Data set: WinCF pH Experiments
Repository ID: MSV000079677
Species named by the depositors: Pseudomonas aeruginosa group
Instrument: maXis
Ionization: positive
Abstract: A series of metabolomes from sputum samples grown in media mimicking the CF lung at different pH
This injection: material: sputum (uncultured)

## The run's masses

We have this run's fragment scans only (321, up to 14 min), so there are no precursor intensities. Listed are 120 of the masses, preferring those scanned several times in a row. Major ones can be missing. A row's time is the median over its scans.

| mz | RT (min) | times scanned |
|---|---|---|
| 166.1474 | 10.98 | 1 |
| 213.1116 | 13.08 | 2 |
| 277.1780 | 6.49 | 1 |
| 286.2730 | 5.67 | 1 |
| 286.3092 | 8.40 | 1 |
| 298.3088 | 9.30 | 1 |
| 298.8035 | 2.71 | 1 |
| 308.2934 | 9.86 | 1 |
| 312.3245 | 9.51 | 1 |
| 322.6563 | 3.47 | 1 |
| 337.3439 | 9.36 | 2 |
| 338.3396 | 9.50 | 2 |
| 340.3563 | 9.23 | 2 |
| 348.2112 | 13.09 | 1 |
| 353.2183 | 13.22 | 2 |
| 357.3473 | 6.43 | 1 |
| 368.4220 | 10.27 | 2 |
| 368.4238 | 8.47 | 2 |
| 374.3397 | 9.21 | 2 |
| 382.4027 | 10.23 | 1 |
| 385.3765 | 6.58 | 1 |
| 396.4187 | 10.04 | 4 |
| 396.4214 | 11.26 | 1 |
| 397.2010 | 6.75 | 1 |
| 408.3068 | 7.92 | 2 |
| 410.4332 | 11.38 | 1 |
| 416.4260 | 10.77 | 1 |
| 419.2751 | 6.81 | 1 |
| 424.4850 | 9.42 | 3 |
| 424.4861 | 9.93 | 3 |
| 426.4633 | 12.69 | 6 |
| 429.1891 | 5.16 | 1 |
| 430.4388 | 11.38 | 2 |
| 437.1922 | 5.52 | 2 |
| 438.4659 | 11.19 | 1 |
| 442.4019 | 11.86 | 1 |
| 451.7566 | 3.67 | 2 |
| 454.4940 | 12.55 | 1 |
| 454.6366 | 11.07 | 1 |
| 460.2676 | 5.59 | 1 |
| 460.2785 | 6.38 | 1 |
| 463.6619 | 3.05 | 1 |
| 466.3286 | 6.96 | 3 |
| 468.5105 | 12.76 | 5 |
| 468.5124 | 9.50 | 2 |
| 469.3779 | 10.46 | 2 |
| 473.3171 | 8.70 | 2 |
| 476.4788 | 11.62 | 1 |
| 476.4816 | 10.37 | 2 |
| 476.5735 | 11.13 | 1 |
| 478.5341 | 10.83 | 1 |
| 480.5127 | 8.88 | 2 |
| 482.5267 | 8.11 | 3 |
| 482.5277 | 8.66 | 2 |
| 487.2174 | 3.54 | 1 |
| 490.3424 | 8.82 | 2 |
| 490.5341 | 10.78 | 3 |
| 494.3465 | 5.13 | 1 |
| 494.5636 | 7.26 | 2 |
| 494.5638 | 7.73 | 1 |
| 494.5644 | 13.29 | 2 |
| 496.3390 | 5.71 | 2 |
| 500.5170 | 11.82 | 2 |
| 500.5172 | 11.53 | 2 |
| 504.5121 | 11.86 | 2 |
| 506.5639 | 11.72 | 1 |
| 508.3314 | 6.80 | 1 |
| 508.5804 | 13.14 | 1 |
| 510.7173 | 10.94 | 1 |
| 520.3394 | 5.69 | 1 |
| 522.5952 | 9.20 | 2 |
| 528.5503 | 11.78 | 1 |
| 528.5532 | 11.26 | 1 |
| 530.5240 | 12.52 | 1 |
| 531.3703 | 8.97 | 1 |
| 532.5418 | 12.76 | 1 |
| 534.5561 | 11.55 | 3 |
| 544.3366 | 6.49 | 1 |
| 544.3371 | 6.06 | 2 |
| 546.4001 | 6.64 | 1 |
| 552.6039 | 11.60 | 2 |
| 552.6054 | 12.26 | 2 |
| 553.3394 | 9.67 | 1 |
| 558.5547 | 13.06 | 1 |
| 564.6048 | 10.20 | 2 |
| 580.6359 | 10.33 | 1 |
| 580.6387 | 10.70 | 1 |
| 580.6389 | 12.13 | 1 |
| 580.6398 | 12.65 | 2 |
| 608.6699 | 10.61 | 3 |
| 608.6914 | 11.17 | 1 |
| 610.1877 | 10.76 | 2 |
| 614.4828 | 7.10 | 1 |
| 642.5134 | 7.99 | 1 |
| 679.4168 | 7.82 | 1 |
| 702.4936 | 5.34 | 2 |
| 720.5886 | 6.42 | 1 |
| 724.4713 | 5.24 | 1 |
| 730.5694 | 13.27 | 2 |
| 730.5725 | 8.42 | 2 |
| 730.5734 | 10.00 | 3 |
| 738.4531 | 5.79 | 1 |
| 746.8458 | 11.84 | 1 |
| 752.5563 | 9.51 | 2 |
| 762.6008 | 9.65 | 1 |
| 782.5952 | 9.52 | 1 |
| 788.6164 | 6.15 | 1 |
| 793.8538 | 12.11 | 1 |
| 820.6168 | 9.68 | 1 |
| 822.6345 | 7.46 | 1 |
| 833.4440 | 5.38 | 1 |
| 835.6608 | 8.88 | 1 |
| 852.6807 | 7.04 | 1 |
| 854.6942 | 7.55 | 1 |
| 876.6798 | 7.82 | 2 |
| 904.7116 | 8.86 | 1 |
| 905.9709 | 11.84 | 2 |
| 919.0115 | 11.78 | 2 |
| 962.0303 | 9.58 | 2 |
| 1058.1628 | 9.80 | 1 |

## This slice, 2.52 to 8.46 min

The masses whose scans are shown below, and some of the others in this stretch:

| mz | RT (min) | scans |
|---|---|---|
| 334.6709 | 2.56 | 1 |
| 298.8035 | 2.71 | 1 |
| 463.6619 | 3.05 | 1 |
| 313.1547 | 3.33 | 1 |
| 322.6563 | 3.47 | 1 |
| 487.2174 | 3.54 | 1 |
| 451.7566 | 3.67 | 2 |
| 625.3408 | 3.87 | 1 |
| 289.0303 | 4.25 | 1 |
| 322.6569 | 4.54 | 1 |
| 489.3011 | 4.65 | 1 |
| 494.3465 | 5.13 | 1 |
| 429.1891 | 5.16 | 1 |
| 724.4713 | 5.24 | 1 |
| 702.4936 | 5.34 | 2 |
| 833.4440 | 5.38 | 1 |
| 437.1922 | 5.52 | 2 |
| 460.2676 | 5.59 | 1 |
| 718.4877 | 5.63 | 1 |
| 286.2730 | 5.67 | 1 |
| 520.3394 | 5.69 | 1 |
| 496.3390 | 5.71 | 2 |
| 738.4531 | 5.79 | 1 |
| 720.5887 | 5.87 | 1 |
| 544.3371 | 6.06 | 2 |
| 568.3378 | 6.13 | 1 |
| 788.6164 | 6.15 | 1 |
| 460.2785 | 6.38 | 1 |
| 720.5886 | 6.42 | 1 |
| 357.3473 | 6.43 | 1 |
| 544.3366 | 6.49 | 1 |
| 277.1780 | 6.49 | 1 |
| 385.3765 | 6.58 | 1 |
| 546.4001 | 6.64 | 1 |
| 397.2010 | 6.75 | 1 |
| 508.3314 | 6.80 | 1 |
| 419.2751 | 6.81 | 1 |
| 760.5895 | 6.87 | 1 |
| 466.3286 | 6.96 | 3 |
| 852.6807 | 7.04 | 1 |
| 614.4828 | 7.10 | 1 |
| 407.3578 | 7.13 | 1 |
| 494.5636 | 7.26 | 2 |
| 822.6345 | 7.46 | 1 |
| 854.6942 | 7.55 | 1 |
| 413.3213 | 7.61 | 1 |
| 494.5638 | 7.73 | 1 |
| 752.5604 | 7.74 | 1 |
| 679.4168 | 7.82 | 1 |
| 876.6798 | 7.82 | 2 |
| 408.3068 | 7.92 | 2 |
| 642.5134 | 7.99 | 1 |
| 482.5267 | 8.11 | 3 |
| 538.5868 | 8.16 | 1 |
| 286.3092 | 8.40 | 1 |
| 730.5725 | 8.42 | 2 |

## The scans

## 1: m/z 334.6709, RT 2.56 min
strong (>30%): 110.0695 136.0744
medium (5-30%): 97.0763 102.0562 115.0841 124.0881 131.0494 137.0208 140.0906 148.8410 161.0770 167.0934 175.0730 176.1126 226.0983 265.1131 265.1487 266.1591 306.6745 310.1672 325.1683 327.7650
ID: Losses from the precursor: CO to 306.6745. Low-mass fragments fit 97.0763 C5H9N2+. No confident formula. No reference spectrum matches.

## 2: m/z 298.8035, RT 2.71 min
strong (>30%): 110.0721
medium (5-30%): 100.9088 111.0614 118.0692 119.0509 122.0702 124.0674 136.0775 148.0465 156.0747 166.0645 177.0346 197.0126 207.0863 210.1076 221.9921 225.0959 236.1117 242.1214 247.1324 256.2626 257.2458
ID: No confident formula. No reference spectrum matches.

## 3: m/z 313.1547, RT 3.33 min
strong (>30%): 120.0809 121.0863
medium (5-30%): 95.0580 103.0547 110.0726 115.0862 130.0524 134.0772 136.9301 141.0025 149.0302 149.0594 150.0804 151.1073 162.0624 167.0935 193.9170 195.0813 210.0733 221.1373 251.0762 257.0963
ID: C18H21N2O3+; most likely C18H20N2O3 as [M+H]+. No structure assigned. Estimated probability 0.99. Class: Carboxylic acids and derivatives.
Assigned peaks:
103.0547 = C8H7+
115.0862 = C5H11N2O+
120.0809 = C8H10N+
130.0524 = C8H6N2+•
149.0594 = C9H9O2+
167.0935 = C9H13NO2+•
195.0813 = C14H11O+
Candidates for C18H20N2O3 [M+H]+, with the chance of each:
Phe-Phe, NC(Cc1ccccc1)C(=O)NC(Cc1ccccc1)C(=O)O: 32%
Cc1ccc(NC(=O)NC(Cc2ccccc2)C(=O)O)cc1C: 12%
Cc1cccc(NC(=O)NC(Cc2ccccc2)C(=O)O)c1C: 5%
2-[(4-ethylphenyl)carbamoylamino]-3-phenylpropanoic acid, CCc1ccc(NC(=O)NC(Cc2ccccc2)C(=O)O)cc1: 3%
none of these: 48%

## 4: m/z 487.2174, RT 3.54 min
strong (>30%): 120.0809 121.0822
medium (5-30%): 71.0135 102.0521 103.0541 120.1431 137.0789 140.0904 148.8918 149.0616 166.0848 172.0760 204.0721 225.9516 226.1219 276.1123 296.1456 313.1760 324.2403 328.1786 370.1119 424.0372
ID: Low-mass fragments fit 120.0809 C8H10N+, 103.0541 C8H7+, 71.0135 C3H3O2+. No confident formula. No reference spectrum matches.

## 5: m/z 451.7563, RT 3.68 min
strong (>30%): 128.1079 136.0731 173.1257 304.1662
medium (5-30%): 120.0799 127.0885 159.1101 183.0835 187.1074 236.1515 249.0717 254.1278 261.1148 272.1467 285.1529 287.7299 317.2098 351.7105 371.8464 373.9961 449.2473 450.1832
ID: Low-mass fragments fit 128.1079 C7H14NO+, 120.0799 C8H10N+. No confident formula. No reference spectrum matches.

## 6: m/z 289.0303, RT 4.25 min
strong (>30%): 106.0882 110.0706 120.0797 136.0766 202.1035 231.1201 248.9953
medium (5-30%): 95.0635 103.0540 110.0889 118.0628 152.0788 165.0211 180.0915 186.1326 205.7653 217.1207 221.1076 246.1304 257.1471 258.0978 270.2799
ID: Low-mass fragments fit 103.0540 C8H7+. No confident formula. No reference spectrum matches.

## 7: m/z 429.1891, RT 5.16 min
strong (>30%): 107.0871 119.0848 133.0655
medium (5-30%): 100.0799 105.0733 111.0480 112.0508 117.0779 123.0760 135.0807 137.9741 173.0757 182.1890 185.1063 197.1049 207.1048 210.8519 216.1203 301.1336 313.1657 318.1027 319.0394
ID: Low-mass fragments fit 135.0807 C9H11O+, 119.0848 C9H11+. No confident formula. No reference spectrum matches.

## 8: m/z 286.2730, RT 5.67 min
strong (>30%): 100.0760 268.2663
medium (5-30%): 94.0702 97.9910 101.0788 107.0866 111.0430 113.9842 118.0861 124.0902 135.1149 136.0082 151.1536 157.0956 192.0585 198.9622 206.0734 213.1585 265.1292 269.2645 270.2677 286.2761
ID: Best ion formula, uncertain: C17H36NO2+.

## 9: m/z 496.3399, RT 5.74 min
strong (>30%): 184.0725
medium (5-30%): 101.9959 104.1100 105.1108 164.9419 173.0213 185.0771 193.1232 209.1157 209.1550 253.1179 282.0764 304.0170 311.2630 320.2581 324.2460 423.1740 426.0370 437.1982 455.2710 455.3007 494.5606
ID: Composition C24H51NO7P+; not identified further. Estimated probability 0.99. Class: Glycerophospholipids.
Assigned peaks:
173.0213 = C3H10O6P+
184.0725 = C5H15NO4P+
193.1232 = C12H17O2+
209.1157 = C12H17O3+

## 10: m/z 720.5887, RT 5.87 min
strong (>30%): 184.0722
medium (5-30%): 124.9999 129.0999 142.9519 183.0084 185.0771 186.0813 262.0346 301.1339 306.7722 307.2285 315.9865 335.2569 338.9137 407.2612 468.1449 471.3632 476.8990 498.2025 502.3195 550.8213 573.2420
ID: [M+H]+ of PC O-32:0, C40H82NO7P (rule-based lipid annotation). Sum composition; the individual chains are not resolved.
Assigned peaks:
124.9999 = C2H6O4P+
142.9519 = C4O4P+
184.0722 = C5H15NO4P+
335.2569 = C21H35O3+

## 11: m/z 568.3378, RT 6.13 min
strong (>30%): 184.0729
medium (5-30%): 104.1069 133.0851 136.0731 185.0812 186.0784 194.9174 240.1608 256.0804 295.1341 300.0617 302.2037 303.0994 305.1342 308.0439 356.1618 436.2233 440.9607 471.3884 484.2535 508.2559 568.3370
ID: LPC 22:6, C30H50NO7P, [M+H]+; lysophosphatidylcholine by its class-specific fragments.
Assigned peaks:
104.1069 = C5H14NO+
184.0729 = C5H15NO4P+
185.0812 = C9H13O4+
295.1341 = C19H19O3+
300.0617 = C12H15NO6P+
356.1618 = C17H27NO5P+
436.2233 = C23H35NO5P+
508.2559 = C27H41O7P+•
568.3370 = C30H51NO7P+ (precursor)

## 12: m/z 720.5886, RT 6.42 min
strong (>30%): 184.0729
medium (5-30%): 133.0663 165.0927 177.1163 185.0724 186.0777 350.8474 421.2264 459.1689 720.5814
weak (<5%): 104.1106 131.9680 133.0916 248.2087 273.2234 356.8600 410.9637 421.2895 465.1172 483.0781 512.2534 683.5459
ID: ether phosphatidylcholine; PC O-32:0; C40H82NO7P; [M+H]+.
Assigned peaks:
184.0729 = C5H15NO4P+
720.5814 = C40H83NO7P+ (precursor)

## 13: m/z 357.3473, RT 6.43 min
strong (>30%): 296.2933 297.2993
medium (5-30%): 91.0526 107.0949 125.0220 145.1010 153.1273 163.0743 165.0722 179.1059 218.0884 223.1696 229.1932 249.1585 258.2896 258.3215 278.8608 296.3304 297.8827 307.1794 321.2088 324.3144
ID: Low-mass fragments fit 145.1010 C11H13+. No confident formula. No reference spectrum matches.

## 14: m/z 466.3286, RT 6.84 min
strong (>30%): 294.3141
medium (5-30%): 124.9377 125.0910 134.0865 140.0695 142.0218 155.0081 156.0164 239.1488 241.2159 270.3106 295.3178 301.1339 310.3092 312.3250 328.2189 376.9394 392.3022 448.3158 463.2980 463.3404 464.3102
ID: Composition C23H49NO6P+; not identified further. Estimated probability 0.94. Class: Glycerophospholipids.
Assigned peaks:
140.0695 = C7H10NO2+
241.2159 = C15H29O2+
294.3141 = C20H40N+
310.3092 = C20H40NO+
312.3250 = C20H42NO+
448.3158 = C23H47NO5P+

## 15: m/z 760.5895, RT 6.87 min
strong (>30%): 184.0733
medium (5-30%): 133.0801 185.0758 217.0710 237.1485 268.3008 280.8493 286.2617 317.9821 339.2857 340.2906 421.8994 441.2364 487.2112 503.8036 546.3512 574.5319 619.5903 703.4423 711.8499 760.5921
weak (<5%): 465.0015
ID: phosphatidylcholine; PC 34:1; C42H82NO8P; [M+H]+. Only the total of carbons and double bonds is known.
Assigned peaks:
184.0733 = C5H15NO4P+
237.1485 = C14H21O3+
268.3008 = C18H38N+
546.3512 = C28H53NO7P+
760.5921 = C42H83NO8P+ (precursor)

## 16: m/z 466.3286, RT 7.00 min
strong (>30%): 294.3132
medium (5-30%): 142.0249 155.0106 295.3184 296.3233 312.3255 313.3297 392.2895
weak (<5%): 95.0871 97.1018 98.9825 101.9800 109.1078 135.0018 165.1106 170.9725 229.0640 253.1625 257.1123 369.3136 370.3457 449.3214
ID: C23H49NO6P+; most likely C23H48NO6P as [M+H]+. No structure assigned. Estimated probability 0.92. Class: Glycerophospholipids.
Assigned peaks:
97.1018 = C7H13+
155.0106 = C3H8O5P+
294.3132 = C20H40N+
312.3255 = C20H42NO+
392.2895 = C20H43NO4P+
Candidates for C23H48NO6P [M+H]+, with the chance of each:
CCCCCCCCC=CCCCCCCCCNCCOP(=O)(O)OCC(O)CO (in silico): 9%
none of these: 91%

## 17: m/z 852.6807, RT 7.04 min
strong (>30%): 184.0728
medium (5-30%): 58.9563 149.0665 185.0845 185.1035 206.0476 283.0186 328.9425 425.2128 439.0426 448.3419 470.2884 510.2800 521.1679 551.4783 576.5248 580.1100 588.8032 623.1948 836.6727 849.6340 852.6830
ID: ether phosphatidylcholine; PC O-42:4; C50H94NO7P; [M+H]+.
Assigned peaks:
184.0728 = C5H15NO4P+
448.3419 = C27H46NO4+
551.4783 = C31H68O5P+
852.6830 = C50H95NO7P+ (precursor)

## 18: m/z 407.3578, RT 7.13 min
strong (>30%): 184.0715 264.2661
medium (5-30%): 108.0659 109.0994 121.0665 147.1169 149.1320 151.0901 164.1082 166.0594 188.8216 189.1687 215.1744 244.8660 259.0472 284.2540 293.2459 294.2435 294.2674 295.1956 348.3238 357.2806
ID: Low-mass fragments fit 149.1320 C11H17+, 147.1169 C11H15+, 108.0659 C3H10NO3+. No confident formula. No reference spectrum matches.

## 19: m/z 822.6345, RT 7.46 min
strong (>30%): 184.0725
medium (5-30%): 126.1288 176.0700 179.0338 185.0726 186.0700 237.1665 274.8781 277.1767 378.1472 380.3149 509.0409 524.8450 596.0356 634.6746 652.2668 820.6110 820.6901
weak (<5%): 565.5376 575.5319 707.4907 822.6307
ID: A weak lead: PC O-40:5, C48H88NO7P, [M+H]+. Estimated probability 0.65.
Assigned peaks:
176.0700 = C10H10NO2+
179.0338 = C9H7O4+
184.0725 = C5H15NO4P+
380.3149 = C23H42NO3+
822.6307 = C48H89NO7P+ (precursor)

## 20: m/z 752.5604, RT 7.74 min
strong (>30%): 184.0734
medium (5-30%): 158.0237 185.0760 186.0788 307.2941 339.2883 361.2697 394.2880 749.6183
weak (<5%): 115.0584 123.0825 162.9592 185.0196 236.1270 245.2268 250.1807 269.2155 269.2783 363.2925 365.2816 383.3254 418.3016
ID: Best ion formula, uncertain: C43H79NO7P+. Estimated probability 0.83. Class: Glycerophospholipids.
Assigned peaks:
184.0734 = C5H15NO4P+
185.0196 = C4H10O6P+
245.2268 = C18H29+
250.1807 = C15H24NO2+
339.2883 = C21H39O3+

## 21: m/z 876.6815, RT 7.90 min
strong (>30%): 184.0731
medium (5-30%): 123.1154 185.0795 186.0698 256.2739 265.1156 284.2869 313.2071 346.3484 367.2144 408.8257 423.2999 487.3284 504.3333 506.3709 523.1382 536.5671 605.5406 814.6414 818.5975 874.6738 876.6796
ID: ether phosphatidylcholine; PC O-44:6; C52H94NO7P; [M+H]+. Sum composition; the individual chains are not resolved.
Assigned peaks:
184.0731 = C5H15NO4P+
346.3484 = C24H44N+
423.2999 = C25H44O3P+
814.6414 = C50H89NO5P+

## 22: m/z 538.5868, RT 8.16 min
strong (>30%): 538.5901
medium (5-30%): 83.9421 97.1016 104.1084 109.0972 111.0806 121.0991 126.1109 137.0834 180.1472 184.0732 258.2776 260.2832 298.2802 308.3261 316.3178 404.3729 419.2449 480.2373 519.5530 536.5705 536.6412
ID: Low-mass fragments fit 97.1016 C7H13+. No confident formula. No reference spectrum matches.

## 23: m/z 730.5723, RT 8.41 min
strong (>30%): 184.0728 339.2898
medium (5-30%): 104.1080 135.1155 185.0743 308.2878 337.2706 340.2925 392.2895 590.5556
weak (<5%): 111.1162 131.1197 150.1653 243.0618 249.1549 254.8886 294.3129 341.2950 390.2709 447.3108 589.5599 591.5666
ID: Composition C41H81NO7P+; not identified further. Estimated probability 1.00. Class: Glycerophospholipids.
Assigned peaks:
111.1162 = C8H15+
184.0728 = C5H15NO4P+
243.0618 = C7H16O7P+
339.2898 = C21H39O3+
392.2895 = C20H43NO4P+
591.5666 = C39H75O3+

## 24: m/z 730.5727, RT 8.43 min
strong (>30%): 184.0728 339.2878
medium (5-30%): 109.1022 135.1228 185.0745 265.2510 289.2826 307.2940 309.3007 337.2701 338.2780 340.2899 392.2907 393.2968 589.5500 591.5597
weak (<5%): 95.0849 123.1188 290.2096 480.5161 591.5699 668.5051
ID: Composition C41H81NO7P+; not identified further. Estimated probability 1.00. Class: Glycerophospholipids.
Assigned peaks:
184.0728 = C5H15NO4P+
265.2510 = C18H33O+
339.2878 = C21H39O3+
392.2907 = C20H43NO4P+
393.2968 = C24H41O4+

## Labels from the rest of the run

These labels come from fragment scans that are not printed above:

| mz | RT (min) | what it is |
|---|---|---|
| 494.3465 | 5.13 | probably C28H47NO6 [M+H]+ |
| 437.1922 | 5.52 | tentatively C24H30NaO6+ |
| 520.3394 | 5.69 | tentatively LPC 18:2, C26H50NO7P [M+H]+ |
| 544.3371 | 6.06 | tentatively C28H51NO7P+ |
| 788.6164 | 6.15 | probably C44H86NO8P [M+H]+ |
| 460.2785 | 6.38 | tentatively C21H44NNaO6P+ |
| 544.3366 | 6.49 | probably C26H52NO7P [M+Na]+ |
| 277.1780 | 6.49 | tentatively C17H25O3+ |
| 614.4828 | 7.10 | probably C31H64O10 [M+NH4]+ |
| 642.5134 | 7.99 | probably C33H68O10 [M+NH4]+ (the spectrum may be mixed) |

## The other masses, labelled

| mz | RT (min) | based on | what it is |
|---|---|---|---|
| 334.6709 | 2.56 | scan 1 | not assigned |
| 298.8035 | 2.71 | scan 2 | not assigned |
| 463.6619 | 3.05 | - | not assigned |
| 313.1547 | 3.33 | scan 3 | probably C18H20N2O3 [M+H]+ |
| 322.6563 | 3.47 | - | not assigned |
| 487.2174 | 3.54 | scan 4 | not assigned |
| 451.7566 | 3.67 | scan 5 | not assigned |
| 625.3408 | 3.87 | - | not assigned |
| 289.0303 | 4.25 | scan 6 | not assigned |
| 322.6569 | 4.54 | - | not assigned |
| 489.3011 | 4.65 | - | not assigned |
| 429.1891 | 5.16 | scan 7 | not assigned |
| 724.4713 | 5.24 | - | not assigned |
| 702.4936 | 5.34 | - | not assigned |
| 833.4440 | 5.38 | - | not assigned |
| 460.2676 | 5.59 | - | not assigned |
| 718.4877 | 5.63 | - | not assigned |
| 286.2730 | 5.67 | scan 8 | tentatively C17H36NO2+ |
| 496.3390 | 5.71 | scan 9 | C24H51NO7P+ |
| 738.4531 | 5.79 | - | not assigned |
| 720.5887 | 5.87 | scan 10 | PC O-32:0, C40H82NO7P [M+H]+ |
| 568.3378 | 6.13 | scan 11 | LPC 22:6, C30H50NO7P [M+H]+ |
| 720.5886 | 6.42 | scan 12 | PC O-32:0, C40H82NO7P [M+H]+ |
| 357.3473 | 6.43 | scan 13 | not assigned |
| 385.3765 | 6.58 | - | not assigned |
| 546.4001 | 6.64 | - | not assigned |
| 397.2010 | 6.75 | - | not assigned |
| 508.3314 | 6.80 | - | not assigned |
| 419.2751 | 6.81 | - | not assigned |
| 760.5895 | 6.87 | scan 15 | PC 34:1, C42H82NO8P [M+H]+ |
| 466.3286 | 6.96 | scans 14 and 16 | probably C23H48NO6P [M+H]+ |
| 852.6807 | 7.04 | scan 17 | PC O-42:4, C50H94NO7P [M+H]+ |
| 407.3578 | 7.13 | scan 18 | not assigned |
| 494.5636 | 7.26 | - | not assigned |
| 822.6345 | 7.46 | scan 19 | tentatively PC O-40:5, C48H88NO7P [M+H]+ |
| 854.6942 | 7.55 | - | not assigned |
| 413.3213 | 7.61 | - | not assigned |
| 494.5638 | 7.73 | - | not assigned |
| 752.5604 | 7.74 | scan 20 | tentatively C43H79NO7P+ |
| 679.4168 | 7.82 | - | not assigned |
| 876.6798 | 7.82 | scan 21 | PC O-44:6, C52H94NO7P [M+H]+ |
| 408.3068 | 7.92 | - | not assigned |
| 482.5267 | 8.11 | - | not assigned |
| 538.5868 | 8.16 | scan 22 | not assigned |
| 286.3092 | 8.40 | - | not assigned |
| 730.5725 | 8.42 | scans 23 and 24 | C41H81NO7P+ |